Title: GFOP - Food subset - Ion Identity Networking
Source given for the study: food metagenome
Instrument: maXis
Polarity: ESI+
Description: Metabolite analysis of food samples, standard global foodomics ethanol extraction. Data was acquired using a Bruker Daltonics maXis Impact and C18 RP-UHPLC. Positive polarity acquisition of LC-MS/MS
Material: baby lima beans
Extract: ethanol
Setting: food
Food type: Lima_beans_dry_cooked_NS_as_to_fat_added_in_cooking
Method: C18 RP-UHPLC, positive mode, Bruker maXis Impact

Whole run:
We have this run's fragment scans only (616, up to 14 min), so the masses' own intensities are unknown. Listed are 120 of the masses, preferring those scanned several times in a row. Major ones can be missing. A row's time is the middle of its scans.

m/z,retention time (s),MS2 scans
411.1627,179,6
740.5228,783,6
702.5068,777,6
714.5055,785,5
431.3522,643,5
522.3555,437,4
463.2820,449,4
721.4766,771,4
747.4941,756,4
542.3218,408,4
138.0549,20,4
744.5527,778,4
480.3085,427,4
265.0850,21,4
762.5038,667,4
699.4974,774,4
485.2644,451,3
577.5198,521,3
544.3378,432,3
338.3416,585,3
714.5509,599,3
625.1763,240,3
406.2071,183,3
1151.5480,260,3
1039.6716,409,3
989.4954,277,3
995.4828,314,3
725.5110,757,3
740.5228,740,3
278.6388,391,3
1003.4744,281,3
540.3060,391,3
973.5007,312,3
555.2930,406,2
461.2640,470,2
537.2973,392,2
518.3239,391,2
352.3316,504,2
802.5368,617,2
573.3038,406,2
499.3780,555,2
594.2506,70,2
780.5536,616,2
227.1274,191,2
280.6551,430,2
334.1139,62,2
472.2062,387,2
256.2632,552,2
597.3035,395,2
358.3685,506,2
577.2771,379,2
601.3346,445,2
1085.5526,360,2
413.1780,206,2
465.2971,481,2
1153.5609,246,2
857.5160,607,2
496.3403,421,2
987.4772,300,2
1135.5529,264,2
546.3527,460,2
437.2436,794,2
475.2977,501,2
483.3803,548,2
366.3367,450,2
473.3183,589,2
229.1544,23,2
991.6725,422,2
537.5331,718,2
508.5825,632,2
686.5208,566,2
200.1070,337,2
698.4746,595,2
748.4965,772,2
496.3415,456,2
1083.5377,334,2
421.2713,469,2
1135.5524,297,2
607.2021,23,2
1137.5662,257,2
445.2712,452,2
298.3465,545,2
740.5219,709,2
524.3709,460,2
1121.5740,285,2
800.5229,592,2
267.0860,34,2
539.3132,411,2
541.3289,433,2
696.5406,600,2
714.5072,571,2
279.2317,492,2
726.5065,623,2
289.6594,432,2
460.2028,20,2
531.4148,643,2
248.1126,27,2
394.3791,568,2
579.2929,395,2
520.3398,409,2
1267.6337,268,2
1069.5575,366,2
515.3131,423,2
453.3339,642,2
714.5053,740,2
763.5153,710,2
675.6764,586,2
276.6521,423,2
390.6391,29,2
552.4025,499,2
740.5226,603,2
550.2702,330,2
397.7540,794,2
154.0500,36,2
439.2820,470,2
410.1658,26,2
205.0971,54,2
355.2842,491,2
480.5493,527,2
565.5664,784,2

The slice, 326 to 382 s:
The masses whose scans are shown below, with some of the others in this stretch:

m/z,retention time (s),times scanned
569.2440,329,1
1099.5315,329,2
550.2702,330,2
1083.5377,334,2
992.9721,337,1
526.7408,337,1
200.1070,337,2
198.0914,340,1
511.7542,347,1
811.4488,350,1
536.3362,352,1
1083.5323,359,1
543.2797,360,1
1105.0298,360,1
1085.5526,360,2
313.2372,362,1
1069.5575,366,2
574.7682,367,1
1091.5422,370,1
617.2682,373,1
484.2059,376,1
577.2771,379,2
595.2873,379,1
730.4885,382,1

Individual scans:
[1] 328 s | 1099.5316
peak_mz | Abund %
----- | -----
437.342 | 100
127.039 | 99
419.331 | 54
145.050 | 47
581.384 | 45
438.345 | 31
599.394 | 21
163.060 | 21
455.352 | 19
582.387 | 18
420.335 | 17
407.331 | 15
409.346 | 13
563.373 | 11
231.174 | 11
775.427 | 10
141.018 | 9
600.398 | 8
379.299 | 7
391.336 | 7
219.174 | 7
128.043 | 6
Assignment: Likely formula C54H82O23 ([M+H]+, ion C54H83O23+).
Candidates for C54H82O23 [M+H]+, with the chance of each:
- CC1=C(O)C(=O)CC(OC2CC(C)(C)CC3C4=CCC5C6(C)CCC(OC7OC(C(=O)O)C(O)C(O)C7OC7OC(CO)C(O)C(O)C7OC7OC(CO)C(O)C(O)C7O)C(C)(CO)C6CCC5(C)C4(C)CCC23C=O)O1 (in silico), p=0.10
- not listed, p=0.90
Assigned peaks:
- 775.427 C42H63O13+
- 455.352 C30H47O3+
- 437.342 C30H45O2+
- 419.331 C30H43O+
- 409.346 C29H45O+
- 407.331 C29H43O+
- 391.336 C29H43+
- 379.299 C27H39O+
- 231.174 C16H23O+
- 219.174 C15H23O+
- 163.060 C6H11O5+
- 145.050 C6H9O4+
- 141.018 C6H5O4+
- 127.039 C6H7O3+

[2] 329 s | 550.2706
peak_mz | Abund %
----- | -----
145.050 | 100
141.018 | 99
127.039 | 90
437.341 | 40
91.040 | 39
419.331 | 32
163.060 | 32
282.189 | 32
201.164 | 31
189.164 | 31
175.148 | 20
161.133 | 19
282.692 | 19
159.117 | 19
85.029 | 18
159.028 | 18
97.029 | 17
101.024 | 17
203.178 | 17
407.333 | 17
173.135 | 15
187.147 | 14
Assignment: Fragments with one fitting formula: 161.133 C12H17+, 159.117 C12H15+, 127.039 C6H7O3+, 101.024 C4H5O3+.

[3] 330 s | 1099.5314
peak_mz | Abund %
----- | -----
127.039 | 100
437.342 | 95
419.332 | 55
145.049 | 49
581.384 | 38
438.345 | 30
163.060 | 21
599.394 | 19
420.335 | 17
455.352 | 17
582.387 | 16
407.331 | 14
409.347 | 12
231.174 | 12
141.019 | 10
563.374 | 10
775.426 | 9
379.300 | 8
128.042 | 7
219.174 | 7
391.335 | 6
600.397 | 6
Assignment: Likely formula C54H82O23 ([M+H]+, ion C54H83O23+).
Candidates for C54H82O23 [M+H]+, with the chance of each:
- CC1=C(O)C(=O)CC(OC2CC(C)(C)CC3C4=CCC5C6(C)CCC(OC7OC(C(=O)O)C(O)C(O)C7OC7OC(CO)C(O)C(O)C7OC7OC(CO)C(O)C(O)C7O)C(C)(CO)C6CCC5(C)C4(C)CCC23C=O)O1 (in silico), p=0.10
- not listed, p=0.90
Assigned peaks:
- 775.426 C42H63O13+
- 455.352 C30H47O3+
- 437.342 C30H45O2+
- 419.332 C30H43O+
- 409.347 C29H45O+
- 407.331 C29H43O+
- 391.335 C29H43+
- 379.300 C27H39O+
- 231.174 C16H23O+
- 219.174 C15H23O+
- 163.060 C6H11O5+
- 145.049 C6H9O4+
- 141.019 C6H5O4+
- 127.039 C6H7O3+

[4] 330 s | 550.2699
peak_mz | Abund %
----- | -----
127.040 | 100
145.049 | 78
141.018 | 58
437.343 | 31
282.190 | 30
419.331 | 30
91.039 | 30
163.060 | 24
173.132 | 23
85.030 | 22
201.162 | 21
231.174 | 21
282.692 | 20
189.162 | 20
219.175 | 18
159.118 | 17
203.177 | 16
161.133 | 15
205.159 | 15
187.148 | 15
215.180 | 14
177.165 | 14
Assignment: Fragments with one fitting formula: 173.132 C13H17+, 161.133 C12H17+, 91.039 C3H7O3+.

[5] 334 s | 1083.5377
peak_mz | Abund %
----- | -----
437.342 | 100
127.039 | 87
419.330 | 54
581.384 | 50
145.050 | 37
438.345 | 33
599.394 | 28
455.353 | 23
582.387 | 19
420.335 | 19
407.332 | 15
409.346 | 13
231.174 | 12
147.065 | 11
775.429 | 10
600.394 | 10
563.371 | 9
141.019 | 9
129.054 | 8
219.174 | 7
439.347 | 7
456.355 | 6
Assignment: Tentatively CC1=C(O)C(=O)CC(OC2CC(C)(C)CC3C4=CCC5C6(C)CCC(OC7OC(C(=O)O)C(O)C(O)C7OC7OC(CO)C(O)C(O)C7OC7OC(C)C(O)C(O)C7O)C(C)(CO)C6CCC5(C)C4(C)CCC23C=O)O1 or a related isomer (C54H82O22, [M+H]+). Likely class: Prenol lipids.
Candidates, with the chance of each:
- CC1=C(O)C(=O)CC(OC2CC(C)(C)CC3C4=CCC5C6(C)CCC(OC7OC(C(=O)O)C(O)C(O)C7OC7OC(CO)C(O)C(O)C7OC7OC(C)C(O)C(O)C7O)C(C)(CO)C6CCC5(C)C4(C)CCC23C=O)O1 as [M+H]+, p=0.16
- CC1OC(OC2C(OC3C(OC4CCC5(C)C(CCC6(C)C5CC=C5C7CC(C)(COC8OC(CO)C(O)C(O)C8O)CC(=O)C7(C)CCC56C)C4(C)CO)OC(C(=O)O)C(O)C3O)OC(CO)C(O)C2O)C(O)C(O)C1O as [M+H-2H2O]+, p=0.03
- not listed, p=0.81
Assigned peaks:
- 775.429 C42H63O13+
- 599.394 C36H55O7+
- 455.353 C30H47O3+
- 437.342 C30H45O2+
- 419.330 C30H43O+
- 409.346 C29H45O+
- 407.332 C29H43O+
- 219.174 C15H23O+
- 147.065 C6H11O4+
- 145.050 C6H9O4+
- 141.019 C6H5O4+
- 129.054 C6H9O3+
- 127.039 C6H7O3+

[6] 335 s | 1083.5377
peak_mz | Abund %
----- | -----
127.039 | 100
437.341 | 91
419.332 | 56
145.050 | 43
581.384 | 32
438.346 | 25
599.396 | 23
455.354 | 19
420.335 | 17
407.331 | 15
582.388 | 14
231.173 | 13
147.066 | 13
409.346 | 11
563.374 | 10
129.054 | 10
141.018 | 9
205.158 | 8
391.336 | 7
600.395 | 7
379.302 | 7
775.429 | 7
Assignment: Tentatively CC1=C(O)C(=O)CC(OC2CC(C)(C)CC3C4=CCC5C6(C)CCC(OC7OC(C(=O)O)C(O)C(O)C7OC7OC(CO)C(O)C(O)C7OC7OC(C)C(O)C(O)C7O)C(C)(CO)C6CCC5(C)C4(C)CCC23C=O)O1 or a related isomer (C54H82O22, [M+H]+). Likely class: Prenol lipids.
Candidates, with the chance of each:
- CC1=C(O)C(=O)CC(OC2CC(C)(C)CC3C4=CCC5C6(C)CCC(OC7OC(C(=O)O)C(O)C(O)C7OC7OC(CO)C(O)C(O)C7OC7OC(C)C(O)C(O)C7O)C(C)(CO)C6CCC5(C)C4(C)CCC23C=O)O1 as [M+H]+, p=0.16
- CC1OC(OC2C(OC3C(OC4CCC5(C)C(CCC6(C)C5CC=C5C7CC(C)(COC8OC(CO)C(O)C(O)C8O)CC(=O)C7(C)CCC56C)C4(C)CO)OC(C(=O)O)C(O)C3O)OC(CO)C(O)C2O)C(O)C(O)C1O as [M+H-2H2O]+, p=0.03
- not listed, p=0.81
Assigned peaks:
- 775.429 C42H63O13+
- 599.396 C36H55O7+
- 455.354 C30H47O3+
- 437.341 C30H45O2+
- 419.332 C30H43O+
- 409.346 C29H45O+
- 407.331 C29H43O+
- 391.336 C29H43+
- 205.158 C14H21O+
- 147.066 C6H11O4+
- 145.050 C6H9O4+
- 141.018 C6H5O4+
- 129.054 C6H9O3+
- 127.039 C6H7O3+

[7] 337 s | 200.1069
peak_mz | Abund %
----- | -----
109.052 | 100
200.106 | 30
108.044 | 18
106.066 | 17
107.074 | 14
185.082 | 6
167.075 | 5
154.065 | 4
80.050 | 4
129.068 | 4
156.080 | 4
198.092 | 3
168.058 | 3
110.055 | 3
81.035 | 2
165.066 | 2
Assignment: Tentatively 3-(4-methylanilino)phenol, Cc1ccc(Nc2cccc(O)c2)cc1 or a related isomer (C13H13NO, [M+H]+). Likely class: Benzene and substituted derivatives.
Assigned peaks:
- 200.106 C13H14NO+ (precursor)
- 154.065 C11H8N+ (loss of C2H6O)
- 109.052 C6H7NO+•
- 108.044 C6H6NO+ (loss of C7H8)
- 107.074 C7H9N+•
- 106.066 C7H8N+ (loss of C6H6O)
- 80.050 C5H6N+

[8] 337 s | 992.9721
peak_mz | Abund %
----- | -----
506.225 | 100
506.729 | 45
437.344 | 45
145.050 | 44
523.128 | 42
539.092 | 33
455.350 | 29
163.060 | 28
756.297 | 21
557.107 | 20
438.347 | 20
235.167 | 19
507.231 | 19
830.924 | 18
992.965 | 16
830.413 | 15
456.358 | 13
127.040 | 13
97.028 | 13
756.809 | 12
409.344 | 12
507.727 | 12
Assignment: Fragments with one fitting formula: 145.050 C6H9O4+.

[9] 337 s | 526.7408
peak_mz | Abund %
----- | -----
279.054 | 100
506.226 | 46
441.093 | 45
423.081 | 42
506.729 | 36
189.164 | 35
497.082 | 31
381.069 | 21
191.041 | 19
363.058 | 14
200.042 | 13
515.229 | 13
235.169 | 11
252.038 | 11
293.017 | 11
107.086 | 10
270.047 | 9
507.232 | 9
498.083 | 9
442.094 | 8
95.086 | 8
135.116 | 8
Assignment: Fragments with one fitting formula: 107.086 C8H11+, 95.086 C7H11+.

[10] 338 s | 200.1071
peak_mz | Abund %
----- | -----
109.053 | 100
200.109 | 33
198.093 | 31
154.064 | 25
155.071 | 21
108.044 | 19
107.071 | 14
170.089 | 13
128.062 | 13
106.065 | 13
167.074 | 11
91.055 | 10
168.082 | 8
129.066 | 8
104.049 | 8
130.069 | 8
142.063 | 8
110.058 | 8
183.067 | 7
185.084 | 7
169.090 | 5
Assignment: Likely formula C13H13NO ([M+H]+, ion C13H14NO+). Likely class: Benzene and substituted derivatives. This scan alone may not settle the call.
Assigned peaks:
- 200.109 C13H14NO+ (precursor)
- 128.062 C10H8+•
- 109.053 C6H7NO+•
- 108.044 C6H6NO+ (loss of C7H8)
- 106.065 C7H8N+ (loss of C6H6O)
- 104.049 C7H6N+ (loss of C6H8O)

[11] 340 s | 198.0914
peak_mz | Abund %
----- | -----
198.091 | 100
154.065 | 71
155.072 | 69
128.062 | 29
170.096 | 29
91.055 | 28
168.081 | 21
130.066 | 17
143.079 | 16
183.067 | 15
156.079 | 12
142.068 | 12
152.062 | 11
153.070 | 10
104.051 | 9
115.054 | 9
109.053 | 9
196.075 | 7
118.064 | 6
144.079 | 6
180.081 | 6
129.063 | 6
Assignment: The ion is C13H12NO+.
Assigned peaks:
- 198.091 C13H12NO+ (precursor)
- 180.081 C13H10N+ (loss of H2O)
- 170.096 C12H12N+ (loss of CO)
- 168.081 C12H10N+ (loss of CH2O)
- 154.065 C11H8N+ (loss of C2H4O)
- 153.070 C12H9+ (loss of CH3NO)
- 152.062 C12H8+•
- 130.066 C9H8N+ (loss of C4H4O)
- 128.062 C10H8+•
- 115.054 C9H7+ (loss of C4H5NO)
- 104.051 C7H6N+ (loss of C6H6O)
- 91.055 C7H7+

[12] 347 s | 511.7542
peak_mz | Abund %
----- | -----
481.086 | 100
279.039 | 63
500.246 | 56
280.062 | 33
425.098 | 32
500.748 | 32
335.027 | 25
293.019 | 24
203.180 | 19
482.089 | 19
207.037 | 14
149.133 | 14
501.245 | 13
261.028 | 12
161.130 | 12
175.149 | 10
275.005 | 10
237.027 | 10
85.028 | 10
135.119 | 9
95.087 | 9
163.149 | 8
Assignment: Fragments with one fitting formula: 149.133 C11H17+, 85.028 C4H5O2+.

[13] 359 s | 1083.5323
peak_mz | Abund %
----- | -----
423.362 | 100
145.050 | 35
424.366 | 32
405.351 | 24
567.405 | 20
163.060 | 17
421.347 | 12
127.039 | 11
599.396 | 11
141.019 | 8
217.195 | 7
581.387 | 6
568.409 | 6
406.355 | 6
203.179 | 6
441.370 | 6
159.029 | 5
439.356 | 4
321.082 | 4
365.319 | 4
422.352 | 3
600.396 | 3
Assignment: Fragments with one fitting formula: 163.060 C6H11O5+, 159.029 C6H7O5+, 145.050 C6H9O4+, 141.019 C6H5O4+. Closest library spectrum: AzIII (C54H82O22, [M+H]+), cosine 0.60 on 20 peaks; too weak to name it.

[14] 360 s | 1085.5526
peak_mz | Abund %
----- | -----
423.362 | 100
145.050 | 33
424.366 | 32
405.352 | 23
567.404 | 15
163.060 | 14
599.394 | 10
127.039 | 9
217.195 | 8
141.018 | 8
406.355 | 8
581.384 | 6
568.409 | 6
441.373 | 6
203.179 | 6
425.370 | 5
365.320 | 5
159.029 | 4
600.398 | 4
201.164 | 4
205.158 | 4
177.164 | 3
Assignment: [M+H]+ of C54H84O22; probably CC1=C(O)C(=O)CC(OC2CC(C)(C)CC3C4=CCC5C6(C)CCC(OC7OC(C(=O)O)C(O)C(O)C7OC7OC(CO)C(O)C(O)C7OC7OC(CO)C(O)C(O)C7O)C(C)(CO)C6CCC5(C)C4(C)CCC23C)O1 or a near isomer. Likely class: Prenol lipids.
Assigned peaks:
- 599.394 C36H55O7+
- 441.373 C30H49O2+
- 423.362 C30H47O+
- 405.352 C30H45+
- 365.320 C27H41+
- 217.195 C16H25+
- 203.179 C15H23+
- 163.060 C6H11O5+
- 145.050 C6H9O4+
- 141.018 C6H5O4+
- 127.039 C6H7O3+

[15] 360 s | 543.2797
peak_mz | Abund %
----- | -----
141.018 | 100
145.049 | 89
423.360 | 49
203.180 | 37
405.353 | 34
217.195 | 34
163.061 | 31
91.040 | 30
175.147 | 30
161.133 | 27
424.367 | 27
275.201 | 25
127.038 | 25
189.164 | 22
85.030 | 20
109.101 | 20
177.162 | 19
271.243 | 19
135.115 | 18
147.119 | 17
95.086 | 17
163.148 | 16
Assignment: Tentative composition C27H43O11+. The call may need more than this one scan.
Candidates for C27H42O11 [M+H]+, with the chance of each:
- Cortolone-3-glucuronide, CC12CC(OC3OC(C(=O)O)C(O)C(O)C3O)CCC1CCC1C2C(=O)CC2(C)C1CCC2(O)C(O)CO, p=0.18
- CC12CCC(OC3OC(C(=O)O)C(O)C(O)C3O)CC1CCC1C2C(=O)CC2(C)C1CCC2(O)C(O)CO, p=0.10
- not listed, p=0.72
Assigned peaks:
- 275.201 C18H27O2+
- 271.243 C20H31+
- 217.195 C16H25+
- 203.180 C15H23+
- 189.164 C14H21+
- 163.148 C12H19+
- 163.061 C6H11O5+
- 161.133 C12H17+
- 145.049 C6H9O4+
- 141.018 C6H5O4+
- 109.101 C8H13+
- 95.086 C7H11+
- 91.040 C3H7O3+

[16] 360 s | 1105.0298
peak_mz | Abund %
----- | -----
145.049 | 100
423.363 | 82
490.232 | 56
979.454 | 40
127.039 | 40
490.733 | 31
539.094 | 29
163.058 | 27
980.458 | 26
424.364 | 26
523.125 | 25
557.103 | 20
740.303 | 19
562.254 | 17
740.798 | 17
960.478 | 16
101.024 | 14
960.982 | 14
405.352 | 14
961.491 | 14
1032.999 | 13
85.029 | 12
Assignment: Fragments with one fitting formula: 127.039 C6H7O3+, 101.024 C4H5O3+, 85.029 C4H5O2+.

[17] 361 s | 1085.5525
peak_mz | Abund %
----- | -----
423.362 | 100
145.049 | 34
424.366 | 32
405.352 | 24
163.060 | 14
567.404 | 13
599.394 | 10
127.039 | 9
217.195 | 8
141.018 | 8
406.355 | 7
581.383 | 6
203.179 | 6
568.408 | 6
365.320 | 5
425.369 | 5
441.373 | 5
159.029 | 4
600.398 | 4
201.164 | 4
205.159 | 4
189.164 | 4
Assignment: [M+H]+ of C54H84O22; probably CC1=C(O)C(=O)CC(OC2CC(C)(C)CC3C4=CCC5C6(C)CCC(OC7OC(C(=O)O)C(O)C(O)C7OC7OC(CO)C(O)C(O)C7OC7OC(CO)C(O)C(O)C7O)C(C)(CO)C6CCC5(C)C4(C)CCC23C)O1 or a near isomer. Likely class: Prenol lipids.
Assigned peaks:
- 599.394 C36H55O7+
- 441.373 C30H49O2+
- 423.362 C30H47O+
- 405.352 C30H45+
- 365.320 C27H41+
- 217.195 C16H25+
- 203.179 C15H23+
- 163.060 C6H11O5+
- 159.029 C6H7O5+
- 145.049 C6H9O4+
- 141.018 C6H5O4+
- 127.039 C6H7O3+

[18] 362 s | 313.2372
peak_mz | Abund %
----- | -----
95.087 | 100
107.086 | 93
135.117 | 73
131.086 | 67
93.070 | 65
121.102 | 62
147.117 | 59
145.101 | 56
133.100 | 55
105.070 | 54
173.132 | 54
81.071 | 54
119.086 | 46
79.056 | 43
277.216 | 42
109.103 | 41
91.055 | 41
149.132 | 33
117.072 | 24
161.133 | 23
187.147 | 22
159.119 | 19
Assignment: The ion is C18H33O4+.
Assigned peaks:
- 277.216 C18H29O2+ (loss of 2 H2O)
- 161.133 C12H17+
- 149.132 C11H17+
- 147.117 C11H15+
- 145.101 C11H13+
- 135.117 C10H15+
- 131.086 C10H11+
- 121.102 C9H13+
- 119.086 C9H11+
- 107.086 C8H11+
- 105.070 C8H9+
- 93.070 C7H9+

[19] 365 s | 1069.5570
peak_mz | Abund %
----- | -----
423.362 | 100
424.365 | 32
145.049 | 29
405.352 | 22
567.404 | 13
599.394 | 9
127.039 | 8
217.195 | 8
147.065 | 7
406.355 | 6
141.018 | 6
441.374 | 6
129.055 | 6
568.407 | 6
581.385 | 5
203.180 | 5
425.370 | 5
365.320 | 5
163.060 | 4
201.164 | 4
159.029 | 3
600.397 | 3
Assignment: [M+H]+ of C54H84O21; probably Soyasaponin bg, CC1=C(O)C(=O)CC(OC2CC(C)(C)CC3C4=CCC5C6(C)CCC(OC7OC(C(=O)O)C(O)C(O)C7OC7OC(CO)C(O)C(O)C7OC7OC(C)C(O)C(O)C7O)C(C)(CO)C6CCC5(C)C4(C)CCC23C)O1 or a near isomer.
Assigned peaks:
- 599.394 C36H55O7+
- 441.374 C30H49O2+
- 423.362 C30H47O+
- 405.352 C30H45+
- 365.320 C27H41+
- 217.195 C16H25+
- 203.180 C15H23+
- 147.065 C6H11O4+
- 145.049 C6H9O4+
- 141.018 C6H5O4+
- 129.055 C6H9O3+
- 127.039 C6H7O3+

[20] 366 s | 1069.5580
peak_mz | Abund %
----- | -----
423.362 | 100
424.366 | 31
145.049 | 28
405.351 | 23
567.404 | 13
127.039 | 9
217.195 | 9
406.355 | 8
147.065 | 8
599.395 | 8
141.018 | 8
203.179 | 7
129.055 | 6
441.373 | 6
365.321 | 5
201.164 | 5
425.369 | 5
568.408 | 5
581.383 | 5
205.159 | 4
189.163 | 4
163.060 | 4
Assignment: [M+H]+ of C54H84O21; probably Soyasaponin bg, CC1=C(O)C(=O)CC(OC2CC(C)(C)CC3C4=CCC5C6(C)CCC(OC7OC(C(=O)O)C(O)C(O)C7OC7OC(CO)C(O)C(O)C7OC7OC(C)C(O)C(O)C7O)C(C)(CO)C6CCC5(C)C4(C)CCC23C)O1 or a near isomer.
Assigned peaks:
- 599.395 C36H55O7+
- 441.373 C30H49O2+
- 423.362 C30H47O+
- 405.351 C30H45+
- 365.321 C27H41+
- 217.195 C16H25+
- 205.159 C14H21O+
- 203.179 C15H23+
- 201.164 C15H21+
- 189.163 C14H21+
- 163.060 C6H11O5+
- 147.065 C6H11O4+
- 145.049 C6H9O4+
- 141.018 C6H5O4+
- 129.055 C6H9O3+
- 127.039 C6H7O3+

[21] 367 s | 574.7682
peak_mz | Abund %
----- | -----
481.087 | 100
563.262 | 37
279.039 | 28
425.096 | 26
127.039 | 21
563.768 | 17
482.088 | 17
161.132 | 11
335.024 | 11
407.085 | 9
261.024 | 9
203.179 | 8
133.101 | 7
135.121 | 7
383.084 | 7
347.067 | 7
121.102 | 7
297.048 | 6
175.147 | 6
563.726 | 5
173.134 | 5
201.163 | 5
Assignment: Fragments with one fitting formula: 161.132 C12H17+, 127.039 C6H7O3+, 121.102 C9H13+.

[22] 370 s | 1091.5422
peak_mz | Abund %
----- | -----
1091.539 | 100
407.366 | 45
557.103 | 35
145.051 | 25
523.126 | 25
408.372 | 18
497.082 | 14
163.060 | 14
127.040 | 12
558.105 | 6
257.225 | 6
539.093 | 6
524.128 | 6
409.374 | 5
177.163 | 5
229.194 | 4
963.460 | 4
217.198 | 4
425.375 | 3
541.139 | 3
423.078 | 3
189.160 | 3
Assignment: Comes out with scan 19, and together they fit one molecule, C54H84O21, as [M+H]+ there and [M+Na]+ here. [M+Na]+ of C54H84O21; probably Soyasaponin bg, CC1=C(O)C(=O)CC(OC2CC(C)(C)CC3C4=CCC5C6(C)CCC(OC7OC(C(=O)O)C(O)C(O)C7OC7OC(CO)C(O)C(O)C7OC7OC(C)C(O)C(O)C7O)C(C)(CO)C6CCC5(C)C4(C)CCC23C)O1 or a near isomer. Likely class: Prenol lipids. This scan alone may not settle the call.
Assigned peaks:
- 1091.539 C54H84NaO21+ (precursor)
- 425.375 C28H50NaO+
- 229.194 C17H25+
- 163.060 C6H11O5+
- 127.040 C6H7O3+

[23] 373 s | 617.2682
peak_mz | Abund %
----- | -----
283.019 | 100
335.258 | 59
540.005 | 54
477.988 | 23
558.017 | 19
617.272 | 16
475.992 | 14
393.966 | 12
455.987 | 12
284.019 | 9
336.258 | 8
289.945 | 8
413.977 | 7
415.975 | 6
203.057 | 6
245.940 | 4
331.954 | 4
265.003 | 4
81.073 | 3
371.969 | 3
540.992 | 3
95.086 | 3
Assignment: Likely formula C27H47O12P ([M+Na]+, ion C27H47NaO12P+). Likely class: Glycerophospholipids.
Assigned peaks:
- 617.272 C27H47NaO12P+ (precursor)
- 335.258 C21H35O3+
- 283.019 C6H13NaO9P+

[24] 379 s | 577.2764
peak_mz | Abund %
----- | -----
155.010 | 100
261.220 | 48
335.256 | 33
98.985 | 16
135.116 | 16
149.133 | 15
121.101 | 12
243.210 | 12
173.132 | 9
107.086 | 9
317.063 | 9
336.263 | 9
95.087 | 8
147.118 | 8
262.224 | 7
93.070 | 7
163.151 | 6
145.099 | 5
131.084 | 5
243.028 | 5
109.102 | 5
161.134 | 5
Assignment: Tentative composition C27H46O11P+.
Assigned peaks:
- 317.063 C9H18O10P+
- 243.210 C18H27+
- 243.028 C6H12O8P+
- 173.132 C13H17+
- 161.134 C12H17+
- 155.010 C3H8O5P+
- 149.133 C11H17+
- 147.118 C11H15+
- 135.116 C10H15+
- 121.101 C9H13+
- 107.086 C8H11+
- 98.985 H4O4P+
- 95.087 C7H11+
- 93.070 C7H9+

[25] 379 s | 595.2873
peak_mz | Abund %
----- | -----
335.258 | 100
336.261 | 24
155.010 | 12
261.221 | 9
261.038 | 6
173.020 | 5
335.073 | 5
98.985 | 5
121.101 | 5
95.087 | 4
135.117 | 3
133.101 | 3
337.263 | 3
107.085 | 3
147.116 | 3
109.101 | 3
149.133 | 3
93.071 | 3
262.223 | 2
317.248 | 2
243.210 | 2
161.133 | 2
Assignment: Probably LPI 18:3, C27H47O12P, as [M+H]+.
Assigned peaks:
- 335.258 C21H35O3+
- 335.073 C9H20O11P+
- 261.221 C18H29O+
- 261.038 C6H14O9P+
- 155.010 C3H8O5P+
- 121.101 C9H13+

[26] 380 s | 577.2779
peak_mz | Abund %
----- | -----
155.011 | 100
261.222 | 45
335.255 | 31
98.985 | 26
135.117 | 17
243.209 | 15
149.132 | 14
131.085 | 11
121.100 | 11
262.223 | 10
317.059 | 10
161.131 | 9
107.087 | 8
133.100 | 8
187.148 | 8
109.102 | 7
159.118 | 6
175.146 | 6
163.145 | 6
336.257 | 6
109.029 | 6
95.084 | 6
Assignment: Comes out with scan 25, and together they fit one molecule, C27H47O12P, as [M+H]+ there and [M+H-H2O]+ here. Tentatively the lipid LPI 18:3 (C27H47O12P, [M+H-H2O]+). Another ion of the same compound would help confirm this.
Assigned peaks:
- 261.222 C18H29O+
- 187.148 C14H19+
- 159.118 C12H15+
- 155.011 C3H8O5P+
- 135.117 C10H15+
- 131.085 C10H11+
- 109.029 C6H5O2+
- 98.985 H4O4P+

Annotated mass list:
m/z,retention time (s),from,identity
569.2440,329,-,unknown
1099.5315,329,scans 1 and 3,probably C54H82O23 [M+H]+
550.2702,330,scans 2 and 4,unknown
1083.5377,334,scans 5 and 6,"tentatively CC1=C(O)C(=O)CC(OC2CC(C)(C)CC3C4=CCC5C6(C)CCC(OC7OC(C(=O)O)C(O)C(O)C7OC7OC(CO)C(O)C(O)C7OC7OC(C)C(O)C(O)C7O)C(C)(CO)C6CCC5(C)C4(C)CCC23C=O)O1 or an isomer, C54H82O22 [M+H]+"
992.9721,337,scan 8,unknown
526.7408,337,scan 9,unknown
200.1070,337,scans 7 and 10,"tentatively 3-(4-methylanilino)phenol or an isomer, C13H13NO [M+H]+"
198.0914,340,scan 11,C13H12NO+
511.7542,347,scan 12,unknown
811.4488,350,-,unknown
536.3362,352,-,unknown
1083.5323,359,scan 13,unknown
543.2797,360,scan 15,tentatively C27H43O11+
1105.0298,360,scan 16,unknown
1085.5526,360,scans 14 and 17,"likely CC1=C(O)C(=O)CC(OC2CC(C)(C)CC3C4=CCC5C6(C)CCC(OC7OC(C(=O)O)C(O)C(O)C7OC7OC(CO)C(O)C(O)C7OC7OC(CO)C(O)C(O)C7O)C(C)(CO)C6CCC5(C)C4(C)CCC23C)O1 or an isomer, C54H84O22 [M+H]+"
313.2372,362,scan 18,C18H33O4+
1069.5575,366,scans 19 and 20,"likely Soyasaponin bg or an isomer, C54H84O21 [M+H]+"
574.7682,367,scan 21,unknown
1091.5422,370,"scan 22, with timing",probably [M+Na]+ of the molecule that gives 1069.5575 (likely Soyasaponin bg or an isomer)
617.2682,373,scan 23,probably C27H47O12P [M+Na]+
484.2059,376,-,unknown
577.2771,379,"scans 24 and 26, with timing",probably [M+H-H2O]+ of the molecule that gives 595.2873 (likely LPI 18:3)
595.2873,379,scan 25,"likely LPI 18:3, C27H47O12P [M+H]+"
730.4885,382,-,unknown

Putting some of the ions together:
- At 366 s, 2 masses probably come from one molecule, likely Soyasaponin bg or an isomer (C54H84O21): 1069.5575 [M+H]+ and 1091.5422 [M+Na]+.
- At 379 s, 2 masses probably come from one molecule, likely LPI 18:3 (C27H47O12P): 595.2873 [M+H]+ and 577.2771 [M+H-H2O]+.